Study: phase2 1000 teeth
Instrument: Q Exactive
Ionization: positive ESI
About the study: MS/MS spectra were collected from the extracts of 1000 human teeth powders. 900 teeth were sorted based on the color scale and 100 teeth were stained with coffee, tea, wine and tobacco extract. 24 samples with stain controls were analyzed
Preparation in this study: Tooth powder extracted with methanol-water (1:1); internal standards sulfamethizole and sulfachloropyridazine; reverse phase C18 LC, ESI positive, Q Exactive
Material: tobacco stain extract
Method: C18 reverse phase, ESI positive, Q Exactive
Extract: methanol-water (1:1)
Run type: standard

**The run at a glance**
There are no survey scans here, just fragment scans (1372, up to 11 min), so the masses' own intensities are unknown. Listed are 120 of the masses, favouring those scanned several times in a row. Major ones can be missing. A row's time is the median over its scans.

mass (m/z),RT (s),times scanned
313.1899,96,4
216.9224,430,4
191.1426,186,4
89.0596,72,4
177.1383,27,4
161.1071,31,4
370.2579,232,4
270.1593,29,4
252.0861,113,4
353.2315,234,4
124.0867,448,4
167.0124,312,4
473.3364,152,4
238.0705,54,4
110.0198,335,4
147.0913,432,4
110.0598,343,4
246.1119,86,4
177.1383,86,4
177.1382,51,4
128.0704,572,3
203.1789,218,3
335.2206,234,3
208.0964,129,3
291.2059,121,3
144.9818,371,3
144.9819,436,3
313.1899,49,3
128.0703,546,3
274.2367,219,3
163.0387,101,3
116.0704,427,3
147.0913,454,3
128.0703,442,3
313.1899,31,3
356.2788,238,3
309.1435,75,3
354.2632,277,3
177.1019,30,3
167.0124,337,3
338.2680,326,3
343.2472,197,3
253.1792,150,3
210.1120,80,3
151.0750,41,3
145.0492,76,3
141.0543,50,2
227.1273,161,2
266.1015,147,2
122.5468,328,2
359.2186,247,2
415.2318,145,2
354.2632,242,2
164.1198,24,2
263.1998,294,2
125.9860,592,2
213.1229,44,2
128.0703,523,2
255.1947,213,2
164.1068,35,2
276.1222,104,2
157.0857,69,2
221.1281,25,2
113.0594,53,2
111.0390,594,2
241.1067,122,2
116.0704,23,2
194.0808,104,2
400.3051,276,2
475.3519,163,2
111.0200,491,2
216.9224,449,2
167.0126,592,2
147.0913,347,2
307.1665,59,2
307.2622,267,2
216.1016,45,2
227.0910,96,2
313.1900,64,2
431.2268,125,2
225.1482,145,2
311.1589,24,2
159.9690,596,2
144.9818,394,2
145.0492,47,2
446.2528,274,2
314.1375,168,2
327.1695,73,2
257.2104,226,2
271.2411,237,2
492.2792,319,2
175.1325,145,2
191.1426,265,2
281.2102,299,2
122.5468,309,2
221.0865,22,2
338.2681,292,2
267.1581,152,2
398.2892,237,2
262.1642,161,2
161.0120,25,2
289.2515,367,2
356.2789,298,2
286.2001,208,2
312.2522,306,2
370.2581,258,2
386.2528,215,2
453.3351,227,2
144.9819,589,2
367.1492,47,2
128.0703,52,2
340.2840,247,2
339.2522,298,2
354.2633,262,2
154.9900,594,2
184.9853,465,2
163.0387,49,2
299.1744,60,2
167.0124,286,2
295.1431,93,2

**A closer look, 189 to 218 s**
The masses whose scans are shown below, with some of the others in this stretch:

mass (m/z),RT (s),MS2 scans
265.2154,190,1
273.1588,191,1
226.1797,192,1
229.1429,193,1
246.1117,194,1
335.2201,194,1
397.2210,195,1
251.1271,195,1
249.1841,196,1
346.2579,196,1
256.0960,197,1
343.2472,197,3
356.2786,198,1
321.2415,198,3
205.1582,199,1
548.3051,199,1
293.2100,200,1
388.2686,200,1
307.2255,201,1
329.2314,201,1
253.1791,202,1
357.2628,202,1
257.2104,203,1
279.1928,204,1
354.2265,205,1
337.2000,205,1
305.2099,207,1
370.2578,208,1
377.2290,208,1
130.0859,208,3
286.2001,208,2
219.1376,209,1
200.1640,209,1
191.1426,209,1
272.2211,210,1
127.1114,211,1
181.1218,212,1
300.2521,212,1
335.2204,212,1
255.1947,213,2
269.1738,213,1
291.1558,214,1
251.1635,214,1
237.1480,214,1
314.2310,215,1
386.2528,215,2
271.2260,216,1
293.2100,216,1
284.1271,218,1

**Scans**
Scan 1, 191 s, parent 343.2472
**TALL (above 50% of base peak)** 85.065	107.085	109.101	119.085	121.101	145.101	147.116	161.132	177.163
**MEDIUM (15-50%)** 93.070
Best ion formula, uncertain: C19H35O5+.
Peak formulas, by exact mass: 177.163 C13H21+ | 161.132 C12H17+ | 147.116 C11H15+ | 145.101 C11H13+ | 121.101 C9H13+ | 119.085 C9H11+ | 109.101 C8H13+ | 107.085 C8H11+ | 93.070 C7H9+ | 85.065 C5H9O+

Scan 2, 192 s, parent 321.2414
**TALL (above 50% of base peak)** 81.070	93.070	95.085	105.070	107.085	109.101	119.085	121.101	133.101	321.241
The ion is C20H33O3+.
Peak formulas, by exact mass: 321.241 C20H33O3+ (precursor) | 133.101 C10H13+ | 121.101 C9H13+ | 119.085 C9H11+ | 109.101 C8H13+ | 107.085 C8H11+ | 105.070 C8H9+ | 95.085 C7H11+ | 93.070 C7H9+ | 81.070 C6H9+

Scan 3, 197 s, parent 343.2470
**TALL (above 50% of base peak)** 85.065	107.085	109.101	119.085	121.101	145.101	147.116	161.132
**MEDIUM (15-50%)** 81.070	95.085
Best ion formula, uncertain: C19H35O5+.
Peak formulas, by exact mass: 161.132 C12H17+ | 147.116 C11H15+ | 145.101 C11H13+ | 121.101 C9H13+ | 119.085 C9H11+ | 109.101 C8H13+ | 107.085 C8H11+ | 95.085 C7H11+ | 85.065 C5H9O+ | 81.070 C6H9+

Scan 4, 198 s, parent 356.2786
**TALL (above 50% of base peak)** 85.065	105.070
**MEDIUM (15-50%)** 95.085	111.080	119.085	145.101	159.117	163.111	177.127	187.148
The ion is C20H38NO4+.
Peak formulas, by exact mass: 187.148 C14H19+ | 177.127 C12H17O+ | 163.111 C11H15O+ | 159.117 C12H15+ | 145.101 C11H13+ | 119.085 C9H11+ | 111.080 C7H11O+ | 105.070 C8H9+ | 95.085 C7H11+ | 85.065 C5H9O+

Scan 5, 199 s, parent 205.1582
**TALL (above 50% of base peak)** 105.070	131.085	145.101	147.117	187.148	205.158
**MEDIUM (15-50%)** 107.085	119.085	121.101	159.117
The ion is C14H21O+.
Peak formulas, by exact mass: 205.158 C14H21O+ (precursor) | 187.148 C14H19+ (loss of H2O) | 159.117 C12H15+ (loss of C2H6O) | 147.117 C11H15+ (loss of C3H6O) | 145.101 C11H13+ (loss of C3H8O) | 131.085 C10H11+ (loss of C4H10O) | 121.101 C9H13+ (loss of C5H8O) | 119.085 C9H11+ (loss of C5H10O) | 107.085 C8H11+ (loss of C6H10O) | 105.070 C8H9+

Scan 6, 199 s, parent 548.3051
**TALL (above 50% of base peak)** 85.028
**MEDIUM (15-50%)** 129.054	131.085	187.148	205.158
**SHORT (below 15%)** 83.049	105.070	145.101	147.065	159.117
C26H46NO11+; most likely C26H42O11 as [M+NH4]+. No structure assigned. Likely class: Organooxygen compounds.
Peak formulas, by exact mass: 205.158 C14H21O+ | 187.148 C14H19+ | 159.117 C12H15+ | 147.065 C6H11O4+ | 145.101 C11H13+ | 131.085 C10H11+ | 129.054 C6H9O3+ | 105.070 C8H9+ | 85.028 C4H5O2+ | 83.049 C5H7O+
Chance of each structure for C26H42O11 [M+NH4]+: 19% C=C(C)C1CCC2=C(C1)C(C)C(OC1OC(CO)C(O)C(O)C1OC1OC(C)C(O)C(O)C1O)C(O)C2 (in silico) | 4% C=C(C)C1CCC2=C(C1)C(C)C(OC1OC(COC3OC(C)C(O)C(O)C3O)C(O)C(O)C1O)C(O)C2 (in silico) | 77% other

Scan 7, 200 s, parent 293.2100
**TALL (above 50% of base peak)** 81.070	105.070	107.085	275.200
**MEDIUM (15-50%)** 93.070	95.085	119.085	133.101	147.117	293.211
The ion is C18H29O3+. Likely class: Fatty Acyls.
Peak formulas, by exact mass: 293.211 C18H29O3+ (precursor) | 275.200 C18H27O2+ (loss of H2O) | 147.117 C11H15+ | 133.101 C10H13+ | 119.085 C9H11+ | 107.085 C8H11+ | 105.070 C8H9+ | 95.085 C7H11+ | 93.070 C7H9+ | 81.070 C6H9+

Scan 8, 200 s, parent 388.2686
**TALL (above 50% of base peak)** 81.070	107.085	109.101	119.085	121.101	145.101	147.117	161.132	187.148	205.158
Best ion formula, uncertain: C20H38NO6+.
Peak formulas, by exact mass: 205.158 C14H21O+ | 187.148 C14H19+ | 161.132 C12H17+ | 147.117 C11H15+ | 145.101 C11H13+ | 121.101 C9H13+ | 119.085 C9H11+ | 109.101 C8H13+ | 107.085 C8H11+ | 81.070 C6H9+

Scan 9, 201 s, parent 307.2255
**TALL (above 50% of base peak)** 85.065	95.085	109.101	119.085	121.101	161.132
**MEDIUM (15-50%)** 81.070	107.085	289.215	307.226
The ion is C19H31O3+.
Peak formulas, by exact mass: 307.226 C19H31O3+ (precursor) | 289.215 C19H29O2+ (loss of H2O) | 161.132 C12H17+ | 121.101 C9H13+ | 119.085 C9H11+ | 109.101 C8H13+ | 107.085 C8H11+ | 95.085 C7H11+ | 85.065 C5H9O+ | 81.070 C6H9+

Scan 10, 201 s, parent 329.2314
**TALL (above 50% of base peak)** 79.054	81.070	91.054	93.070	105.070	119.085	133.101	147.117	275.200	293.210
C18H33O5+; most likely C18H32O5 as [M+H]+. No structure assigned.
Peak formulas, by exact mass: 293.210 C18H29O3+ (loss of 2 H2O) | 275.200 C18H27O2+ (loss of 3 H2O) | 147.117 C11H15+ | 133.101 C10H13+ | 119.085 C9H11+ | 105.070 C8H9+ | 93.070 C7H9+ | 91.054 C7H7+ | 81.070 C6H9+ | 79.054 C6H7+

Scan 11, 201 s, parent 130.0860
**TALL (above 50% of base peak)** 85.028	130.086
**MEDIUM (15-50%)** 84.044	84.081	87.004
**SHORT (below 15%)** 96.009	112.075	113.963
The ion is C6H12NO2+.
Peak formulas, by exact mass: 130.086 C6H12NO2+ (precursor) | 112.075 C6H10NO+ (loss of H2O) | 85.028 C4H5O2+ (loss of C2H7N) | 84.081 C5H10N+ (loss of CH2O2) | 84.044 C4H6NO+ (loss of C2H6O)

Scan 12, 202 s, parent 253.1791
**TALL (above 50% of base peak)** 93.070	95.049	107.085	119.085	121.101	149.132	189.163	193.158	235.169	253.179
The ion is C15H25O3+.
Peak formulas, by exact mass: 253.179 C15H25O3+ (precursor) | 235.169 C15H23O2+ (loss of H2O) | 193.158 C13H21O+ (loss of C2H4O2) | 189.163 C14H21+ (loss of CH2O2 + H2O) | 149.132 C11H17+ | 121.101 C9H13+ | 119.085 C9H11+ | 107.085 C8H11+ | 95.049 C6H7O+ | 93.070 C7H9+

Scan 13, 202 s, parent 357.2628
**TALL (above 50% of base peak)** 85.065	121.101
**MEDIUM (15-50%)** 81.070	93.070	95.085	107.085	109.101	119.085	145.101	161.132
The ion is C20H37O5+.
Peak formulas, by exact mass: 161.132 C12H17+ | 145.101 C11H13+ | 121.101 C9H13+ | 119.085 C9H11+ | 109.101 C8H13+ | 107.085 C8H11+ | 95.085 C7H11+ | 93.070 C7H9+ | 85.065 C5H9O+ | 81.070 C6H9+

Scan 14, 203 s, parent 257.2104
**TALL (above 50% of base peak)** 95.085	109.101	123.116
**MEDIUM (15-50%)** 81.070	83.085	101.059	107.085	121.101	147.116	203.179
The ion is C15H29O3+.
Peak formulas, by exact mass: 203.179 C15H23+ (loss of 3 H2O) | 123.116 C9H15+ | 121.101 C9H13+ | 109.101 C8H13+ | 107.085 C8H11+ | 101.059 C5H9O2+ | 95.085 C7H11+ | 83.085 C6H11+ | 81.070 C6H9+

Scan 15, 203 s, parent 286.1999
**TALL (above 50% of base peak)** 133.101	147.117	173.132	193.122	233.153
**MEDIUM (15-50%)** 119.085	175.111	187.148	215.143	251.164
The ion is C15H28NO4+.
Peak formulas, by exact mass: 251.164 C15H23O3+ (loss of H2O + NH3) | 233.153 C15H21O2+ (loss of 2 H2O + NH3) | 215.143 C15H19O+ | 193.122 C12H17O2+ | 187.148 C14H19+ | 175.111 C12H15O+ | 173.132 C13H17+ | 147.117 C11H15+ | 133.101 C10H13+ | 119.085 C9H11+

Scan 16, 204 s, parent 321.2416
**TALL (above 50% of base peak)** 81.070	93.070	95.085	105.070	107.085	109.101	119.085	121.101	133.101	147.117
The ion is C20H33O3+.
Peak formulas, by exact mass: 147.117 C11H15+ | 133.101 C10H13+ | 121.101 C9H13+ | 119.085 C9H11+ | 109.101 C8H13+ | 107.085 C8H11+ | 105.070 C8H9+ | 95.085 C7H11+ | 93.070 C7H9+ | 81.070 C6H9+

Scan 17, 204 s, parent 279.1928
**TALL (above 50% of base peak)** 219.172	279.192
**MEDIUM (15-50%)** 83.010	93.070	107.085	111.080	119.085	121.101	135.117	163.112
The ion is C15H28NaO3+. This ion alone may not settle the call.
Peak formulas, by exact mass: 279.192 C15H28NaO3+ (precursor) | 219.172 C13H24NaO+ (loss of C2H4O2) | 135.117 C10H15+ | 121.101 C9H13+ | 119.085 C9H11+ | 111.080 C7H11O+ | 107.085 C8H11+ | 93.070 C7H9+ | 83.010 C2H4NaO2+

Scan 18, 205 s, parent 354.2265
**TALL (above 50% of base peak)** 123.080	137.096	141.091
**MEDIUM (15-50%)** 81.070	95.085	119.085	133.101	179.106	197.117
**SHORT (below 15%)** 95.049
The ion is C19H32NO5+.
Peak formulas, by exact mass: 197.117 C11H17O3+ | 179.106 C11H15O2+ | 141.091 C8H13O2+ | 137.096 C9H13O+ | 133.101 C10H13+ | 123.080 C8H11O+ | 119.085 C9H11+ | 95.085 C7H11+ | 95.049 C6H7O+ | 81.070 C6H9+

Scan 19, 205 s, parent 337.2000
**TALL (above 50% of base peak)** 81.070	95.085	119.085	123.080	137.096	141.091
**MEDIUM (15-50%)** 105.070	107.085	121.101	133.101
The ion is C19H29O5+.
Peak formulas, by exact mass: 141.091 C8H13O2+ | 137.096 C9H13O+ | 133.101 C10H13+ | 123.080 C8H11O+ | 121.101 C9H13+ | 119.085 C9H11+ | 107.085 C8H11+ | 105.070 C8H9+ | 95.085 C7H11+ | 81.070 C6H9+

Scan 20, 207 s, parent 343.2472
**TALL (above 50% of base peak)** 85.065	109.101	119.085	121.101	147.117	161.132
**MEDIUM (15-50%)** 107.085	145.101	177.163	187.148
Best ion formula, uncertain: C19H35O5+.
Peak formulas, by exact mass: 187.148 C14H19+ | 177.163 C13H21+ | 161.132 C12H17+ | 147.117 C11H15+ | 145.101 C11H13+ | 121.101 C9H13+ | 119.085 C9H11+ | 109.101 C8H13+ | 107.085 C8H11+ | 85.065 C5H9O+

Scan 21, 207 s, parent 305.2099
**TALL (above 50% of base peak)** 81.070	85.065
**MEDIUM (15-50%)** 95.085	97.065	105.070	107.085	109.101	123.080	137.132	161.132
The ion is C19H29O3+.
Peak formulas, by exact mass: 161.132 C12H17+ | 137.132 C10H17+ | 123.080 C8H11O+ | 109.101 C8H13+ | 107.085 C8H11+ | 105.070 C8H9+ | 97.065 C6H9O+ | 95.085 C7H11+ | 85.065 C5H9O+ | 81.070 C6H9+

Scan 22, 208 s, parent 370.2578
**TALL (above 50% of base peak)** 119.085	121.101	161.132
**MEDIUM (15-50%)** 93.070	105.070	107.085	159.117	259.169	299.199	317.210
The ion is C20H36NO5+.
Peak formulas, by exact mass: 317.210 C20H29O3+ (loss of 2 H2O + NH3) | 299.199 C20H27O2+ | 259.169 C17H23O2+ | 161.132 C12H17+ | 159.117 C12H15+ | 121.101 C9H13+ | 119.085 C9H11+ | 107.085 C8H11+ | 105.070 C8H9+ | 93.070 C7H9+

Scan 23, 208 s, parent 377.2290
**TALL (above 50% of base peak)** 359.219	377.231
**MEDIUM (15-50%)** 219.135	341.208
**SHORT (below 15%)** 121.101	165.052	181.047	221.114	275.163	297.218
C20H34NaO5+; most likely C20H34O5 as [M+Na]+. No structure assigned.
Peak formulas, by exact mass: 377.231 C20H34NaO5+ (precursor) | 359.219 C20H32NaO4+ (loss of H2O) | 297.218 C19H30NaO+ (loss of CH4O4) | 275.163 C17H23O3+ | 219.135 C12H20NaO2+ | 181.047 C7H10NaO4+

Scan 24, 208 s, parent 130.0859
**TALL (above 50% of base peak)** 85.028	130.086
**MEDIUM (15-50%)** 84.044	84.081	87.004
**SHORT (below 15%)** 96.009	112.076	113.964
The ion is C6H12NO2+.
Peak formulas, by exact mass: 130.086 C6H12NO2+ (precursor) | 112.076 C6H10NO+ (loss of H2O) | 85.028 C4H5O2+ (loss of C2H7N) | 84.081 C5H10N+ (loss of CH2O2) | 84.044 C4H6NO+ (loss of C2H6O)

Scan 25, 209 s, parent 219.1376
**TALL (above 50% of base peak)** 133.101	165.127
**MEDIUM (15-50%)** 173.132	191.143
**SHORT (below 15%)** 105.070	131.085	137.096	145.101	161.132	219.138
The ion is C14H19O2+.
Peak formulas, by exact mass: 219.138 C14H19O2+ (precursor) | 191.143 C13H19O+ (loss of CO) | 173.132 C13H17+ (loss of CH2O2) | 165.127 C11H17O+ (loss of C3H2O) | 161.132 C12H17+ (loss of C2H2O2) | 145.101 C11H13+ (loss of C3H6O2) | 137.096 C9H13O+ (loss of C5H6O) | 133.101 C10H13+ (loss of C4H6O2) | 131.085 C10H11+ (loss of C4H8O2) | 105.070 C8H9+

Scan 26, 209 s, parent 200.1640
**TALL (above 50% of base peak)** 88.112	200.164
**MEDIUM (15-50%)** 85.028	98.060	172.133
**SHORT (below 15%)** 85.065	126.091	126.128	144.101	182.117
The ion is C11H22NO2+.
Peak formulas, by exact mass: 200.164 C11H22NO2+ (precursor) | 172.133 C9H18NO2+ (loss of C2H4) | 144.101 C7H14NO2+ (loss of C4H8) | 126.128 C8H16N+ (loss of C3H6O2) | 126.091 C7H12NO+ (loss of C4H10O) | 98.060 C5H8NO+ | 88.112 C5H14N+ | 85.065 C5H9O+ | 85.028 C4H5O2+

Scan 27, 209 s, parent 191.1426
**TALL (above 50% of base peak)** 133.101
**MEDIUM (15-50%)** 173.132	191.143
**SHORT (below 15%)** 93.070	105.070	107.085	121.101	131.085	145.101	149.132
The ion is C13H19O+.
Peak formulas, by exact mass: 191.143 C13H19O+ (precursor) | 173.132 C13H17+ (loss of H2O) | 149.132 C11H17+ (loss of C2H2O) | 145.101 C11H13+ (loss of C2H6O) | 133.101 C10H13+ (loss of C3H6O) | 131.085 C10H11+ (loss of C3H8O) | 121.101 C9H13+ (loss of C4H6O) | 107.085 C8H11+ (loss of C5H8O) | 105.070 C8H9+ (loss of C5H10O) | 93.070 C7H9+ (loss of C6H10O)

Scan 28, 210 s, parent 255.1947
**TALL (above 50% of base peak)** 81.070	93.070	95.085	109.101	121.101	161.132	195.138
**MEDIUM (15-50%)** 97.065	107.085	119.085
The ion is C15H27O3+.
Peak formulas, by exact mass: 195.138 C12H19O2+ (loss of C3H8O) | 161.132 C12H17+ | 121.101 C9H13+ | 119.085 C9H11+ | 109.101 C8H13+ | 107.085 C8H11+ | 97.065 C6H9O+ | 95.085 C7H11+ | 93.070 C7H9+ | 81.070 C6H9+

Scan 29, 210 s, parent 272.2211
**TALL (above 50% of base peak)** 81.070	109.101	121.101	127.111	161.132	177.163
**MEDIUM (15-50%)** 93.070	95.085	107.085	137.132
The ion is C15H30NO3+.
Peak formulas, by exact mass: 177.163 C13H21+ | 161.132 C12H17+ | 137.132 C10H17+ | 127.111 C8H15O+ | 121.101 C9H13+ | 109.101 C8H13+ | 107.085 C8H11+ | 95.085 C7H11+ | 93.070 C7H9+ | 81.070 C6H9+

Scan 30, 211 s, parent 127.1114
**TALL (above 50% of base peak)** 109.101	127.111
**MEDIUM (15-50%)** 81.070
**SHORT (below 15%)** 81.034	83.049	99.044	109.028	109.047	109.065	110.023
C8H15O+; most likely C8H14O as [M+H]+. No structure assigned. Likely class: Organooxygen compounds.
Peak formulas, by exact mass: 127.111 C8H15O+ (precursor) | 109.101 C8H13+ (loss of H2O) | 83.049 C5H7O+ (loss of C3H8) | 81.070 C6H9+ (loss of C2H6O)
Chance of each structure for C8H14O [M+H]+: 19% 6-octenal, CC=CCCCCC=O | 5% Cyclooctanone, O=C1CCCCCCC1 | 4% 6-methylhept-5-enal, CC(C)=CCCCC=O | 3% 5-Octen-2-one, CCC=CCCC(C)=O | 69% other

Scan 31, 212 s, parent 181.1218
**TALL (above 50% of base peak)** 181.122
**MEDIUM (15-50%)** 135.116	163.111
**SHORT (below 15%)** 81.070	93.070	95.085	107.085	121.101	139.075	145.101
Dihydroactinidiolide, C11H16O2, [M+H]+, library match (level 2). SMILES CC1(C)CCCC2(C)OC(=O)C=C12. Compound class: Organoheterocyclic compounds / Benzofurans.
Peak formulas, by exact mass: 181.122 C11H17O2+ (precursor) | 163.111 C11H15O+ (loss of H2O) | 145.101 C11H13+ (loss of 2 H2O) | 139.075 C8H11O2+ (loss of C3H6) | 135.116 C10H15+ (loss of CH2O2) | 121.101 C9H13+ (loss of C2H4O2) | 107.085 C8H11+ (loss of C3H6O2) | 95.085 C7H11+ (loss of C4H6O2) | 93.070 C7H9+ (loss of C4H8O2) | 81.070 C6H9+

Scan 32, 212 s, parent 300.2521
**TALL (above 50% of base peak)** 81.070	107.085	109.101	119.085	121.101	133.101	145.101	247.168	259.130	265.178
Best ion formula, uncertain: C17H34NO3+. A better scan would help confirm this.
Peak formulas, by exact mass: 145.101 C11H13+ | 133.101 C10H13+ | 121.101 C9H13+ | 119.085 C9H11+ | 109.101 C8H13+ | 107.085 C8H11+ | 81.070 C6H9+

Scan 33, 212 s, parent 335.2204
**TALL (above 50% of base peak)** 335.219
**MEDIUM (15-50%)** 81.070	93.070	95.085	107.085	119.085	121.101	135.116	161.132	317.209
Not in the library, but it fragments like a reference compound (CC1=C(CCC(C)CC(=O)O)C2(C)CCCC(C)(C)C2C(=O)C1) offset by +13.9793 = +O -H2. So [M+H]+ of C20H30O4. Treat the relationship as a lead only.
Peak formulas, by exact mass: 335.219 C20H31O4+ (precursor) | 317.209 C20H29O3+ (loss of H2O) | 161.132 C12H17+ | 135.116 C10H15+ | 121.101 C9H13+ | 119.085 C9H11+ | 107.085 C8H11+ | 95.085 C7H11+ | 93.070 C7H9+ | 81.070 C6H9+

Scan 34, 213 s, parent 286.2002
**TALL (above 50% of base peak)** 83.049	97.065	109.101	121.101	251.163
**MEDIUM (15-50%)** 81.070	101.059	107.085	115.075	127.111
The ion is C15H28NO4+.
Peak formulas, by exact mass: 251.163 C15H23O3+ (loss of H2O + NH3) | 127.111 C8H15O+ | 121.101 C9H13+ | 115.075 C6H11O2+ | 109.101 C8H13+ | 107.085 C8H11+ | 101.059 C5H9O2+ | 97.065 C6H9O+ | 83.049 C5H7O+ | 81.070 C6H9+

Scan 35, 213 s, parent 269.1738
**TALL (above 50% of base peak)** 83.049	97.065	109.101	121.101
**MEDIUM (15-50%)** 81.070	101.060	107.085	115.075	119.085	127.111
The ion is C15H25O4+.
Peak formulas, by exact mass: 127.111 C8H15O+ | 121.101 C9H13+ | 119.085 C9H11+ | 115.075 C6H11O2+ | 109.101 C8H13+ | 107.085 C8H11+ | 101.060 C5H9O2+ | 97.065 C6H9O+ | 83.049 C5H7O+ | 81.070 C6H9+

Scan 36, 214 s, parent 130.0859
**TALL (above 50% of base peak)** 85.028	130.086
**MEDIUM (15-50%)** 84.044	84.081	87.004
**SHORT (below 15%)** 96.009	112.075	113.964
The ion is C6H12NO2+.
Peak formulas, by exact mass: 130.086 C6H12NO2+ (precursor) | 112.075 C6H10NO+ (loss of H2O) | 85.028 C4H5O2+ (loss of C2H7N) | 84.081 C5H10N+ (loss of CH2O2) | 84.044 C4H6NO+ (loss of C2H6O)

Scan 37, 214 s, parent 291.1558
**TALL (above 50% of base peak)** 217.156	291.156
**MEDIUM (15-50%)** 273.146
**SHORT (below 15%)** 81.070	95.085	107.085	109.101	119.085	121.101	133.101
C15H24NaO4+; most likely C15H24O4 as [M+Na]+. No structure assigned.
Peak formulas, by exact mass: 291.156 C15H24NaO4+ (precursor) | 273.146 C15H22NaO3+ (loss of H2O) | 217.156 C13H22NaO+ (loss of C2H2O3) | 119.085 C9H11+ | 109.101 C8H13+ | 95.085 C7H11+ | 81.070 C6H9+

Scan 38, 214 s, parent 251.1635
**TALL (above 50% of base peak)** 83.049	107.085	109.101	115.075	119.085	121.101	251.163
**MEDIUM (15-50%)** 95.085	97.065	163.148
The ion is C15H23O3+.
Peak formulas, by exact mass: 251.163 C15H23O3+ (precursor) | 163.148 C12H19+ (loss of C3H4O3) | 121.101 C9H13+ | 119.085 C9H11+ | 115.075 C6H11O2+ | 109.101 C8H13+ | 107.085 C8H11+ | 97.065 C6H9O+ | 95.085 C7H11+ | 83.049 C5H7O+

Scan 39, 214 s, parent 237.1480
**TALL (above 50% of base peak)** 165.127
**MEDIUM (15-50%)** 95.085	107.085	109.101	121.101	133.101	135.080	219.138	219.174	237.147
The ion is C14H21O3+.
Peak formulas, by exact mass: 237.147 C14H21O3+ (precursor) | 219.138 C14H19O2+ (loss of H2O) | 165.127 C11H17O+ (loss of C3H4O2) | 135.080 C9H11O+ | 133.101 C10H13+ | 121.101 C9H13+ | 109.101 C8H13+ | 107.085 C8H11+ | 95.085 C7H11+

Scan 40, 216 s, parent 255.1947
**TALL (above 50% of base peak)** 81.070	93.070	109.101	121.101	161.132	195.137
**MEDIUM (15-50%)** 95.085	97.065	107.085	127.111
The ion is C15H27O3+.
Peak formulas, by exact mass: 195.137 C12H19O2+ (loss of C3H8O) | 161.132 C12H17+ | 127.111 C8H15O+ | 121.101 C9H13+ | 109.101 C8H13+ | 107.085 C8H11+ | 97.065 C6H9O+ | 95.085 C7H11+ | 93.070 C7H9+ | 81.070 C6H9+

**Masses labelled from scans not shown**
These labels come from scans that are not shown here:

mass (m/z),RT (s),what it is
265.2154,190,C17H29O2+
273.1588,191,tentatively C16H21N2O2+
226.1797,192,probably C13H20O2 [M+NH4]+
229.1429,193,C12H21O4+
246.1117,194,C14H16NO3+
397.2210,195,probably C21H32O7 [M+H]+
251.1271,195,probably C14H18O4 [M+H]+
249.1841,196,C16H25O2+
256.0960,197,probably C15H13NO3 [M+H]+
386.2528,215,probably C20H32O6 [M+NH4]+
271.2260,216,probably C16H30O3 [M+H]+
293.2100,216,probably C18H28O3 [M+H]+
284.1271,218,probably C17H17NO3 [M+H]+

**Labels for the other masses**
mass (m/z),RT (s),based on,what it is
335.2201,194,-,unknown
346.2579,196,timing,probably [M+NH4]+ of the molecule that gives 329.2314 (C18H32O5)
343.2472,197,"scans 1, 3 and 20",tentatively C19H35O5+
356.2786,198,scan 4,C20H38NO4+
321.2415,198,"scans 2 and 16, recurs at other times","C20H33O3+ (perhaps background, or a peak's tail)"
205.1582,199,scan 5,C14H21O+
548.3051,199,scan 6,probably C26H42O11 [M+NH4]+
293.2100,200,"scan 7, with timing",probably [M+H-2H2O]+ of the molecule that gives 329.2314 (C18H32O5)
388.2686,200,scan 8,tentatively C20H38NO6+
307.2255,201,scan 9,C19H31O3+
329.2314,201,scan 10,probably C18H32O5 [M+H]+
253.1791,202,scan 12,C15H25O3+
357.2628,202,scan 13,C20H37O5+
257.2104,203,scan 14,C15H29O3+
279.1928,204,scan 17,probably C15H28NaO3+
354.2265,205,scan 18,C19H32NO5+
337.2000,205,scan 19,C19H29O5+
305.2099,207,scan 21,C19H29O3+
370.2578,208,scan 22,C20H36NO5+
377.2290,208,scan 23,probably C20H34O5 [M+Na]+
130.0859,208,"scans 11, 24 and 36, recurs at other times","C6H12NO2+ (perhaps background, or a peak's tail)"
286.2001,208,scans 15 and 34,C15H28NO4+
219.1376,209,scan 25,C14H19O2+
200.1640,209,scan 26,C11H22NO2+
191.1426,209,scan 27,C13H19O+
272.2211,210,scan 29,C15H30NO3+
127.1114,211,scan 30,probably C8H14O [M+H]+
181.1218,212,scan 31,"putatively Dihydroactinidiolide, C11H16O2 [M+H]+"
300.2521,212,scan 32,tentatively C17H34NO3+
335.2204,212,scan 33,probably C20H30O4 [M+H]+
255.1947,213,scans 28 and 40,C15H27O3+
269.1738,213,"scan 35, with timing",probably [M+H]+ of the molecule that gives 291.1558 (C15H24O4)
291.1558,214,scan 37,probably C15H24O4 [M+Na]+
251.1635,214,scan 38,C15H23O3+
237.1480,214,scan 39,C14H21O3+
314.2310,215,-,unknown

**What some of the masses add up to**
- At 201 s, 3 masses probably come from one molecule, C18H32O5: 329.2314 [M+H]+, 346.2579 [M+NH4]+ and 293.2100 [M+H-2H2O]+.
- At 214 s, 2 masses probably come from one molecule, C15H24O4: 291.1558 [M+Na]+ and 269.1738 [M+H]+.